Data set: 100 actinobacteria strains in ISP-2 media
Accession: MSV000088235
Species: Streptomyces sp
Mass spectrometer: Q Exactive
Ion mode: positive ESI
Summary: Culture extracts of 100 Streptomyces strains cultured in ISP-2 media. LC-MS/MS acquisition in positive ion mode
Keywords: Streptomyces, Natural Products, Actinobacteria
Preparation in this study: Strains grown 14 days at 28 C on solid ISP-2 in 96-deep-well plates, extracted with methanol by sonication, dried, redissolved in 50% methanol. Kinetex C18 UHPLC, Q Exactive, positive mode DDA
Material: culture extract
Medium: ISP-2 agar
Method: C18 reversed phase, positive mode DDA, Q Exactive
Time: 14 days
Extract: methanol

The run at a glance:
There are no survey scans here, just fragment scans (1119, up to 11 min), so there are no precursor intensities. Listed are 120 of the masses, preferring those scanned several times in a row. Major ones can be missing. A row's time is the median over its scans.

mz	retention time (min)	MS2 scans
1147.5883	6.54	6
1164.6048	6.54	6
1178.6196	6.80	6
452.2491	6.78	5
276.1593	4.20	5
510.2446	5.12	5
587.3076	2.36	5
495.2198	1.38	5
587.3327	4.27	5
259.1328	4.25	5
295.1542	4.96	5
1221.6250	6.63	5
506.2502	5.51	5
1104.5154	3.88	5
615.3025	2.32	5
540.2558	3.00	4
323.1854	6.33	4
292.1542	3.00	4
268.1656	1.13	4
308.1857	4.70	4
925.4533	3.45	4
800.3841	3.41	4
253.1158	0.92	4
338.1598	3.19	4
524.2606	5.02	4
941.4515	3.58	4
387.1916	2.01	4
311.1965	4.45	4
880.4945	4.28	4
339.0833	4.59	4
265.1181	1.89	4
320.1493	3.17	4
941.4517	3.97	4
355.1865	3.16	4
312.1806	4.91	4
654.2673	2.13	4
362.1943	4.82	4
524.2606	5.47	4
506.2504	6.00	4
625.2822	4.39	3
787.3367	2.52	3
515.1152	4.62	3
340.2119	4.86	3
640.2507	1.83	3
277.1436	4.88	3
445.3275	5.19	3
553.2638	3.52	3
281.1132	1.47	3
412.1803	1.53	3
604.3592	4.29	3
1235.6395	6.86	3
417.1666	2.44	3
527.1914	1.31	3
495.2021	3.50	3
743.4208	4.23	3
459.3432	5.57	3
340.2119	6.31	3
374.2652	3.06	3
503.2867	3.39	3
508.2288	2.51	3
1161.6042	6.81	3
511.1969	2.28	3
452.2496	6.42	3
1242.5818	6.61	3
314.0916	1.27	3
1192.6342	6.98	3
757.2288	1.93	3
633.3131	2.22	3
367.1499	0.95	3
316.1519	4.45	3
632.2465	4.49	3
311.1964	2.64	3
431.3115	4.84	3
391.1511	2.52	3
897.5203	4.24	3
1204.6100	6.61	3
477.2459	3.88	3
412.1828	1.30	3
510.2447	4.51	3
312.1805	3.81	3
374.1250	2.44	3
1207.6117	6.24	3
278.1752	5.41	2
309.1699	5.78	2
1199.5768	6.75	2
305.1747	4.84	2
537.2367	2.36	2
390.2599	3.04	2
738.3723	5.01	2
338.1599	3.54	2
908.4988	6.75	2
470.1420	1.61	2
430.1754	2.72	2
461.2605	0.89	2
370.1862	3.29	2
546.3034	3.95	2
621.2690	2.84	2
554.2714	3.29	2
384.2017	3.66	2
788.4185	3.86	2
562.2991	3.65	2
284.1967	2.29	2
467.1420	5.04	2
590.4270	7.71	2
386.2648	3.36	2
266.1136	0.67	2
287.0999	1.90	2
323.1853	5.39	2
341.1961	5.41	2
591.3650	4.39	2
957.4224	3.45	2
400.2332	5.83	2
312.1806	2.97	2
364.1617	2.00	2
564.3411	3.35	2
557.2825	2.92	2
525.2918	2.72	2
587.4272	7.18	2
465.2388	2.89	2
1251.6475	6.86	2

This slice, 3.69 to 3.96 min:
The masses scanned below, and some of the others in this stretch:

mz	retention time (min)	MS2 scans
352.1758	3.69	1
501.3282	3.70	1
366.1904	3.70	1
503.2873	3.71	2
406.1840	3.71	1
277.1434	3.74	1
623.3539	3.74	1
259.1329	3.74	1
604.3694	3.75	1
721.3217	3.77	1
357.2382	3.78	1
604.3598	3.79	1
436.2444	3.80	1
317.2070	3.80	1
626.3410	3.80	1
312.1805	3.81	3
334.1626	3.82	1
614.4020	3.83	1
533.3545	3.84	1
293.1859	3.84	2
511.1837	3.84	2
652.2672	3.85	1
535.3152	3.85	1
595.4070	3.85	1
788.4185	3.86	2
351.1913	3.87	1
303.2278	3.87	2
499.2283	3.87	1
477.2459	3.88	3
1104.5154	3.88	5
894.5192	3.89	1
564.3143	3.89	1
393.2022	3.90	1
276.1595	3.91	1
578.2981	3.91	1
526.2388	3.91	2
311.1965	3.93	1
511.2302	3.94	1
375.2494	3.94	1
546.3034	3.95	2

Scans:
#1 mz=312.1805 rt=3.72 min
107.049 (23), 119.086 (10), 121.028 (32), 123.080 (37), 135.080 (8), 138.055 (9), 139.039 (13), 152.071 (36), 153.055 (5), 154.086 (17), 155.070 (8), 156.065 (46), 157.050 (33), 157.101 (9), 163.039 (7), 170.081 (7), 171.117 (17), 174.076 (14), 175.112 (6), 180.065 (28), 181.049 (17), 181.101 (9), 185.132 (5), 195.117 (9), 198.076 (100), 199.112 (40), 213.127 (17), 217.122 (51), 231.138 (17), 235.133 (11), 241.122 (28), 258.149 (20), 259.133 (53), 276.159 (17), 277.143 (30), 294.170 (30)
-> The ion is C16H26NO5+.
Peak formulas, by exact mass: 107.049 C7H7O+ | 119.086 C9H11+ | 121.028 C7H5O2+ | 123.080 C8H11O+ | 135.080 C9H11O+ | 138.055 C7H8NO2+ | 139.039 C7H7O3+ | 152.071 C8H10NO2+ | 153.055 C8H9O3+ | 154.086 C8H12NO2+ | 155.070 C8H11O3+ | 156.065 C7H10NO3+ | 157.050 C7H9O4+ | 157.101 C12H13+ | 163.039 C9H7O3+ | 170.081 C8H12NO3+ | 171.117 C13H15+ | 174.076 C7H12NO4+ | 175.112 C12H15O+ | 180.065 C9H10NO3+ | 181.049 C9H9O4+ | 181.101 C14H13+ | 185.132 C14H17+ | 195.117 C15H15+ | 198.076 C9H12NO4+ | 199.112 C14H15O+ | 213.127 C15H17O+ | 217.122 C14H17O2+ | 231.138 C15H19O2+ | 235.133 C14H19O3+ loss of C2H7NO2 | 241.122 C16H17O2+ | 258.149 C16H20NO2+ loss of 3 H2O | 259.133 C16H19O3+ loss of 2 H2O + NH3 | 276.159 C16H22NO3+ loss of 2 H2O | 277.143 C16H21O4+ loss of H2O + NH3 | 294.170 C16H24NO4+ loss of H2O

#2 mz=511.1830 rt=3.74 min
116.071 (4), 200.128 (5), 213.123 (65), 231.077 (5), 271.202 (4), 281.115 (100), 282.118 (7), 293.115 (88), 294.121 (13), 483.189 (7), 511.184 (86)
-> C26H23N8O4+; most likely C26H22N8O4 as [M+H]+. No structure assigned. Class: Indoles and derivatives.
Candidates for C26H22N8O4 [M+H]+, with the chance of each: Guanitrypmycin A2-1, Cn1c(C23CC4C(=O)NC(=Cc5ccc(O)cc5)C(=O)N4C2Nc2ccccc23)nc2c(=O)[nH]c(N)nc21, p=0.50 | other, p=0.50
Peak formulas, by exact mass: 116.071 C5H10NO2+ | 231.077 C12H11N2O3+ | 281.115 C14H13N6O+ | 293.115 C15H13N6O+ | 294.121 C15H14N6O+• | 483.189 C25H23N8O3+ loss of CO | 511.184 precursor

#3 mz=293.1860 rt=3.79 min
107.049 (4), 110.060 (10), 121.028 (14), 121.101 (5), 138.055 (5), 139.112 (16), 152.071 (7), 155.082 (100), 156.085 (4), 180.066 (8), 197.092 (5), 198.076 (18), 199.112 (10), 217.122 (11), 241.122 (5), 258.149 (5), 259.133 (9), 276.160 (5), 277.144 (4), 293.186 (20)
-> The ion is C16H25N2O3+.
Peak formulas, by exact mass: 107.049 C7H7O+ | 110.060 C6H8NO+ | 121.028 C7H5O2+ | 121.101 C9H13+ | 138.055 C7H8NO2+ | 139.112 C9H15O+ | 152.071 C8H10NO2+ | 155.082 C7H11N2O2+ | 180.066 C9H10NO3+ | 197.092 C9H13N2O3+ loss of C7H12 | 199.112 C14H15O+ | 217.122 C14H17O2+ loss of C2H8N2O | 258.149 C16H20NO2+ loss of H2O + NH3 | 276.160 C16H22NO3+ loss of NH3 | 293.186 precursor

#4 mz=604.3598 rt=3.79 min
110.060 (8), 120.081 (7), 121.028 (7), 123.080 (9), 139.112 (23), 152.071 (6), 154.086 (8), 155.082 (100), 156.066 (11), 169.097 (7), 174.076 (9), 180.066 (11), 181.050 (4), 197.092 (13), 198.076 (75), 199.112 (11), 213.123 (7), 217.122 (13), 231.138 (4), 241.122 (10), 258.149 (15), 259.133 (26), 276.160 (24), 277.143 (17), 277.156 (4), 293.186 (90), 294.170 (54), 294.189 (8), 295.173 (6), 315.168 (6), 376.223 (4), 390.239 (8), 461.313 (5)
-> Tentative formulas, best first: C32H50N3O8+ 0.25. Fragments with one fitting formula: 156.066 C7H10NO3+, 155.082 C7H11N2O2+, 154.086 C8H12NO2+, 152.071 C8H10NO2+, 139.112 C9H15O+, 120.081 C8H10N+, 110.060 C6H8NO+.

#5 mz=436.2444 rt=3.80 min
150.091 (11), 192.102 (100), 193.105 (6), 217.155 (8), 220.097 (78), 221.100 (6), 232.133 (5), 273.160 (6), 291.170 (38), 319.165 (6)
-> C22H34N3O6+; most likely C22H33N3O6 as [M+H]+. No structure assigned.
Peak formulas, by exact mass: 150.091 C9H12NO+ | 192.102 C11H14NO2+ | 217.155 C10H21N2O3+ | 220.097 C12H14NO3+ | 232.133 C14H18NO2+ | 273.160 C16H21N2O2+ | 291.170 C16H23N2O3+ | 319.165 C17H23N2O4+

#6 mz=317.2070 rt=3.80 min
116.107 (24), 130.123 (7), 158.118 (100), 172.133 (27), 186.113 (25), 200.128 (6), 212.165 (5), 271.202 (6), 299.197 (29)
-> C15H29N2O5+; most likely C15H28N2O5 as [M+H]+. No structure assigned.
Peak formulas, by exact mass: 116.107 C6H14NO+ | 130.123 C7H16NO+ | 158.118 C8H16NO2+ | 172.133 C9H18NO2+ | 186.113 C9H16NO3+ | 200.128 C10H18NO3+ | 212.165 C12H22NO2+ | 271.202 C14H27N2O3+ loss of CH2O2 | 299.197 C15H27N2O4+ loss of H2O

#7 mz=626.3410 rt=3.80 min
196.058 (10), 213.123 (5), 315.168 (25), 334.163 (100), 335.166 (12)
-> Tentative formulas, best first: C32H49N3NaO8+ 0.12.

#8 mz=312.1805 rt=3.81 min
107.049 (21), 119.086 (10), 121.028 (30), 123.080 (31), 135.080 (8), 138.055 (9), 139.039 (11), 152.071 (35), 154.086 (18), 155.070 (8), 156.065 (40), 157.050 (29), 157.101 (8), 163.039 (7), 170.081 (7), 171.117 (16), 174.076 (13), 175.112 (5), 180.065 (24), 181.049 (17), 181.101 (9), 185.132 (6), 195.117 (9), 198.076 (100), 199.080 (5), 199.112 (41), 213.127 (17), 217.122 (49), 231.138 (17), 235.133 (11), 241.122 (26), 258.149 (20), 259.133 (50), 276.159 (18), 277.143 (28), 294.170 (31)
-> The ion is C16H26NO5+.
Peak formulas, by exact mass: 107.049 C7H7O+ | 119.086 C9H11+ | 121.028 C7H5O2+ | 123.080 C8H11O+ | 135.080 C9H11O+ | 138.055 C7H8NO2+ | 139.039 C7H7O3+ | 152.071 C8H10NO2+ | 154.086 C8H12NO2+ | 155.070 C8H11O3+ | 156.065 C7H10NO3+ | 157.050 C7H9O4+ | 157.101 C12H13+ | 163.039 C9H7O3+ | 170.081 C8H12NO3+ | 171.117 C13H15+ | 174.076 C7H12NO4+ | 175.112 C12H15O+ | 180.065 C9H10NO3+ | 181.049 C9H9O4+ | 181.101 C14H13+ | 185.132 C14H17+ | 195.117 C15H15+ | 198.076 C9H12NO4+ | 199.112 C14H15O+ | 213.127 C15H17O+ | 217.122 C14H17O2+ | 231.138 C15H19O2+ | 235.133 C14H19O3+ loss of C2H7NO2 | 241.122 C16H17O2+ | 258.149 C16H20NO2+ loss of 3 H2O | 259.133 C16H19O3+ loss of 2 H2O + NH3 | 276.159 C16H22NO3+ loss of 2 H2O | 277.143 C16H21O4+ loss of H2O + NH3 | 294.170 C16H24NO4+ loss of H2O

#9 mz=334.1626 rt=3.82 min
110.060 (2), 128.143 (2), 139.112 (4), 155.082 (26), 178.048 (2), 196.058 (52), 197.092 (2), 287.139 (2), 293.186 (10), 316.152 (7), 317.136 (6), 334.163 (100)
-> C16H25NNaO5+; most likely C16H25NO5 as [M+Na]+. No structure assigned.
Peak formulas, by exact mass: 110.060 C6H8NO+ | 128.143 C8H18N+ | 139.112 C9H15O+ | 178.048 C7H9NNaO3+ | 196.058 C7H11NNaO4+ | 316.152 C16H23NNaO4+ loss of H2O | 317.136 C16H22NaO5+ loss of NH3 | 334.163 precursor

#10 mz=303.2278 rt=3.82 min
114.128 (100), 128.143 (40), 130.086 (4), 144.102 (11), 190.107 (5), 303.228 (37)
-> The ion is C15H31N2O4+. Class: Peptidomimetics.
Peak formulas, by exact mass: 114.128 C7H16N+ | 128.143 C8H18N+ | 130.086 C6H12NO2+ | 144.102 C7H14NO2+ | 190.107 C8H16NO4+ | 303.228 precursor

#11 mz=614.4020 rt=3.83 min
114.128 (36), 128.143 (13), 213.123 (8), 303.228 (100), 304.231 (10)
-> Fragments with one fitting formula: 128.143 C8H18N+, 114.128 C7H16N+.

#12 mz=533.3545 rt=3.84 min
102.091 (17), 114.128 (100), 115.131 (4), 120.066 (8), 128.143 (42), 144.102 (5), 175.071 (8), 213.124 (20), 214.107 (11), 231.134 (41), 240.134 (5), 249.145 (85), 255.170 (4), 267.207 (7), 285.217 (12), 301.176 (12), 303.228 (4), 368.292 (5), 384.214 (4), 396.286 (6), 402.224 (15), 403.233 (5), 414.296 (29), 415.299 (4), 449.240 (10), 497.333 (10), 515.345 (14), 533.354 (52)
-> Tentative formulas, best first: C25H49N4O8+ 0.13. Neutral losses: H2O to 515.345, 2 H2O to 497.333. Fragments with one fitting formula: 128.143 C8H18N+, 120.066 C4H10NO3+, 114.128 C7H16N+, 102.091 C5H12NO+.

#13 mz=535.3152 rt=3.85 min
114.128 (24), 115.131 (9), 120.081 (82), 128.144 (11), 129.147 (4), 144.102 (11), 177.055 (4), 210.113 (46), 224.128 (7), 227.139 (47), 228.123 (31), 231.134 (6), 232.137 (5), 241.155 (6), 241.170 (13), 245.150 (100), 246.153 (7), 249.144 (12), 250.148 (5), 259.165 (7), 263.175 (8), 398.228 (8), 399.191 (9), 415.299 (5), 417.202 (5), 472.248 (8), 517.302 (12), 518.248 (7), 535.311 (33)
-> Best ion formula, uncertain: C27H43N4O7+. This scan alone may not settle the call.
Peak formulas, by exact mass: 114.128 C7H16N+ | 120.081 C8H10N+ | 128.144 C8H18N+ | 144.102 C7H14NO2+ | 177.055 C10H9O3+ | 210.113 C11H16NO3+ | 224.128 C12H18NO3+ | 227.139 C11H19N2O3+ | 228.123 C11H18NO4+ | 231.134 C10H19N2O4+ | 241.155 C12H21N2O3+ | 241.170 C16H21N2+ | 245.150 C11H21N2O4+ | 249.144 C10H21N2O5+ | 259.165 C12H23N2O4+ | 263.175 C15H23N2O2+ | 398.228 C19H32N3O6+ | 417.202 C22H29N2O6+ | 517.302 C27H41N4O6+ loss of H2O | 535.311 precursor

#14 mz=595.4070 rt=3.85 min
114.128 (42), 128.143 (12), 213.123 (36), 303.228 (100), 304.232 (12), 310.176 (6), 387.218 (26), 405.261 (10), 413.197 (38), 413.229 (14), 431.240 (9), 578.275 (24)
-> Fragments with one fitting formula: 128.143 C8H18N+, 114.128 C7H16N+.

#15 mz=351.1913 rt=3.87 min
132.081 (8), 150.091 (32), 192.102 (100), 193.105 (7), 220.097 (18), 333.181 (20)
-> The ion is C18H27N2O5+.
Peak formulas, by exact mass: 132.081 C9H10N+ | 150.091 C9H12NO+ | 192.102 C11H14NO2+ | 220.097 C12H14NO3+ | 333.181 C18H25N2O4+ loss of H2O

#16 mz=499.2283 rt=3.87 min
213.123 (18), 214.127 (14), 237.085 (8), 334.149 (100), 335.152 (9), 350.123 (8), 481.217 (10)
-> C22H32N6NaO6+; most likely C22H32N6O6 as [M+Na]+. No structure assigned. Another ion of the same compound would help confirm this.
Peak formulas, by exact mass: 213.123 C10H17N2O3+ | 214.127 C6H17N5NaO2+ | 334.149 C13H21N5NaO4+ | 350.123 C16H17N5NaO3+ | 481.217 C22H30N6NaO5+ loss of H2O

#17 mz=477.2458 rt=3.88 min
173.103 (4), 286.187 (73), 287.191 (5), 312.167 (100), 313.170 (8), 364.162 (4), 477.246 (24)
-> Appears at about the same time as scan 16, and the two masses fit one molecule, C22H32N6O6, as [M+Na]+ there and [M+H]+ here. That would make the ion C22H33N6O6+.
Peak formulas, by exact mass: 173.103 C6H13N4O2+ | 286.187 C12H24N5O3+ | 312.167 C13H22N5O4+ | 364.162 C16H22N5O5+ | 477.246 precursor

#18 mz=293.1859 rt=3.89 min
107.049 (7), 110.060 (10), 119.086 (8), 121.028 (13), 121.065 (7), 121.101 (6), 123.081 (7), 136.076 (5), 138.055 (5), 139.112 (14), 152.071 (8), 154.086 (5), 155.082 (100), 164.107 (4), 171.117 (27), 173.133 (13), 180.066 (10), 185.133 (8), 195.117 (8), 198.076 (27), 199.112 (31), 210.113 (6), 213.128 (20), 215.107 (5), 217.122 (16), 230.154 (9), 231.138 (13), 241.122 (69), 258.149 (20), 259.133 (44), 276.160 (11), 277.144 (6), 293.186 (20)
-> The ion is C16H25N2O3+.
Peak formulas, by exact mass: 107.049 C7H7O+ | 110.060 C6H8NO+ | 119.086 C9H11+ | 121.028 C7H5O2+ | 121.065 C8H9O+ | 121.101 C9H13+ | 123.081 C8H11O+ | 136.076 C8H10NO+ | 138.055 C7H8NO2+ | 139.112 C9H15O+ | 152.071 C8H10NO2+ | 154.086 C8H12NO2+ | 155.082 C7H11N2O2+ | 164.107 C10H14NO+ | 171.117 C13H15+ | 173.133 C13H17+ | 180.066 C9H10NO3+ | 185.133 C14H17+ | 195.117 C15H15+ | 199.112 C14H15O+ | 210.113 C11H16NO3+ loss of C5H9N | 213.128 C15H17O+ | 215.107 C14H15O2+ | 217.122 C14H17O2+ loss of C2H8N2O | 230.154 C15H20NO+ loss of CH5NO2 | 231.138 C15H19O2+ loss of CH6N2O | 258.149 C16H20NO2+ loss of H2O + NH3 | 276.160 C16H22NO3+ loss of NH3 | 293.186 precursor

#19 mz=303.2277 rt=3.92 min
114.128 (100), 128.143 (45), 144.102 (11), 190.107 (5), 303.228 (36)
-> C15H31N2O4+; most likely C15H30N2O4 as [M+H]+. No structure assigned.
Peak formulas, by exact mass: 114.128 C7H16N+ | 128.143 C8H18N+ | 144.102 C7H14NO2+ | 190.107 C8H16NO4+ | 303.228 precursor

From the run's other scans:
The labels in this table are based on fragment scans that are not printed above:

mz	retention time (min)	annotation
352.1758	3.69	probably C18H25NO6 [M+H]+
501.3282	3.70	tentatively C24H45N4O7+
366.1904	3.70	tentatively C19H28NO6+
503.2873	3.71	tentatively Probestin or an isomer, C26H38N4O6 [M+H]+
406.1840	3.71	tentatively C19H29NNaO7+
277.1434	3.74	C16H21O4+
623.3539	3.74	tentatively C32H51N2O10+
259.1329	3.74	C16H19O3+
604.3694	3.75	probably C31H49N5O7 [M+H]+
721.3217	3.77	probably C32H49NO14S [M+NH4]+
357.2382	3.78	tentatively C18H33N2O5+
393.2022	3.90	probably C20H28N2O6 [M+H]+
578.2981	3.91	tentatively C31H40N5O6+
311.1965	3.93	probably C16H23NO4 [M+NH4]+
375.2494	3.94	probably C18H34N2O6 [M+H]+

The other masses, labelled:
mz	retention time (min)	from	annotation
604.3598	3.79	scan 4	unassigned
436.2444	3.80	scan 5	probably C22H33N3O6 [M+H]+
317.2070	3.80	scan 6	probably C15H28N2O5 [M+H]+
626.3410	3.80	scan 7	unassigned
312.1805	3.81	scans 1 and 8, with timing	probably [M+H]+ of the molecule that gives 334.1626 (C16H25NO5)
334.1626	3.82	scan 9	probably C16H25NO5 [M+Na]+
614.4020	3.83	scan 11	unassigned
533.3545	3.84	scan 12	unassigned
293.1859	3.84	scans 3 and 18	C16H25N2O3+
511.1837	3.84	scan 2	probably C26H22N8O4 [M+H]+
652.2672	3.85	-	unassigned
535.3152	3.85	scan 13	tentatively C27H43N4O7+
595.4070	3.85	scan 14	unassigned
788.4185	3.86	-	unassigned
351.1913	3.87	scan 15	C18H27N2O5+
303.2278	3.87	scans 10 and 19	probably C15H30N2O4 [M+H]+
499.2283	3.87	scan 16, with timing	probably [M+Na]+ of the molecule that gives 477.2459 (C22H32N6O6)
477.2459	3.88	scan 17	probably C22H32N6O6 [M+H]+
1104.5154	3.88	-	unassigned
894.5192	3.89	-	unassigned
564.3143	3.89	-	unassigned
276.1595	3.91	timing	probably [M+H-H2O]+ of the molecule that gives 311.1965 (C16H23NO4)
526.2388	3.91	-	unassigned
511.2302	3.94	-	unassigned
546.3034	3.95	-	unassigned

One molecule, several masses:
- At 3.82 min, 2 masses probably come from one molecule, C16H25NO5: 334.1626 [M+Na]+ and 312.1805 [M+H]+.
- At 3.88 min, 2 masses probably come from one molecule, C22H32N6O6: 477.2459 [M+H]+ and 499.2283 [M+Na]+.
- At 3.93 min, 2 masses probably come from one molecule, C16H23NO4: 311.1965 [M+NH4]+ and 276.1595 [M+H-H2O]+.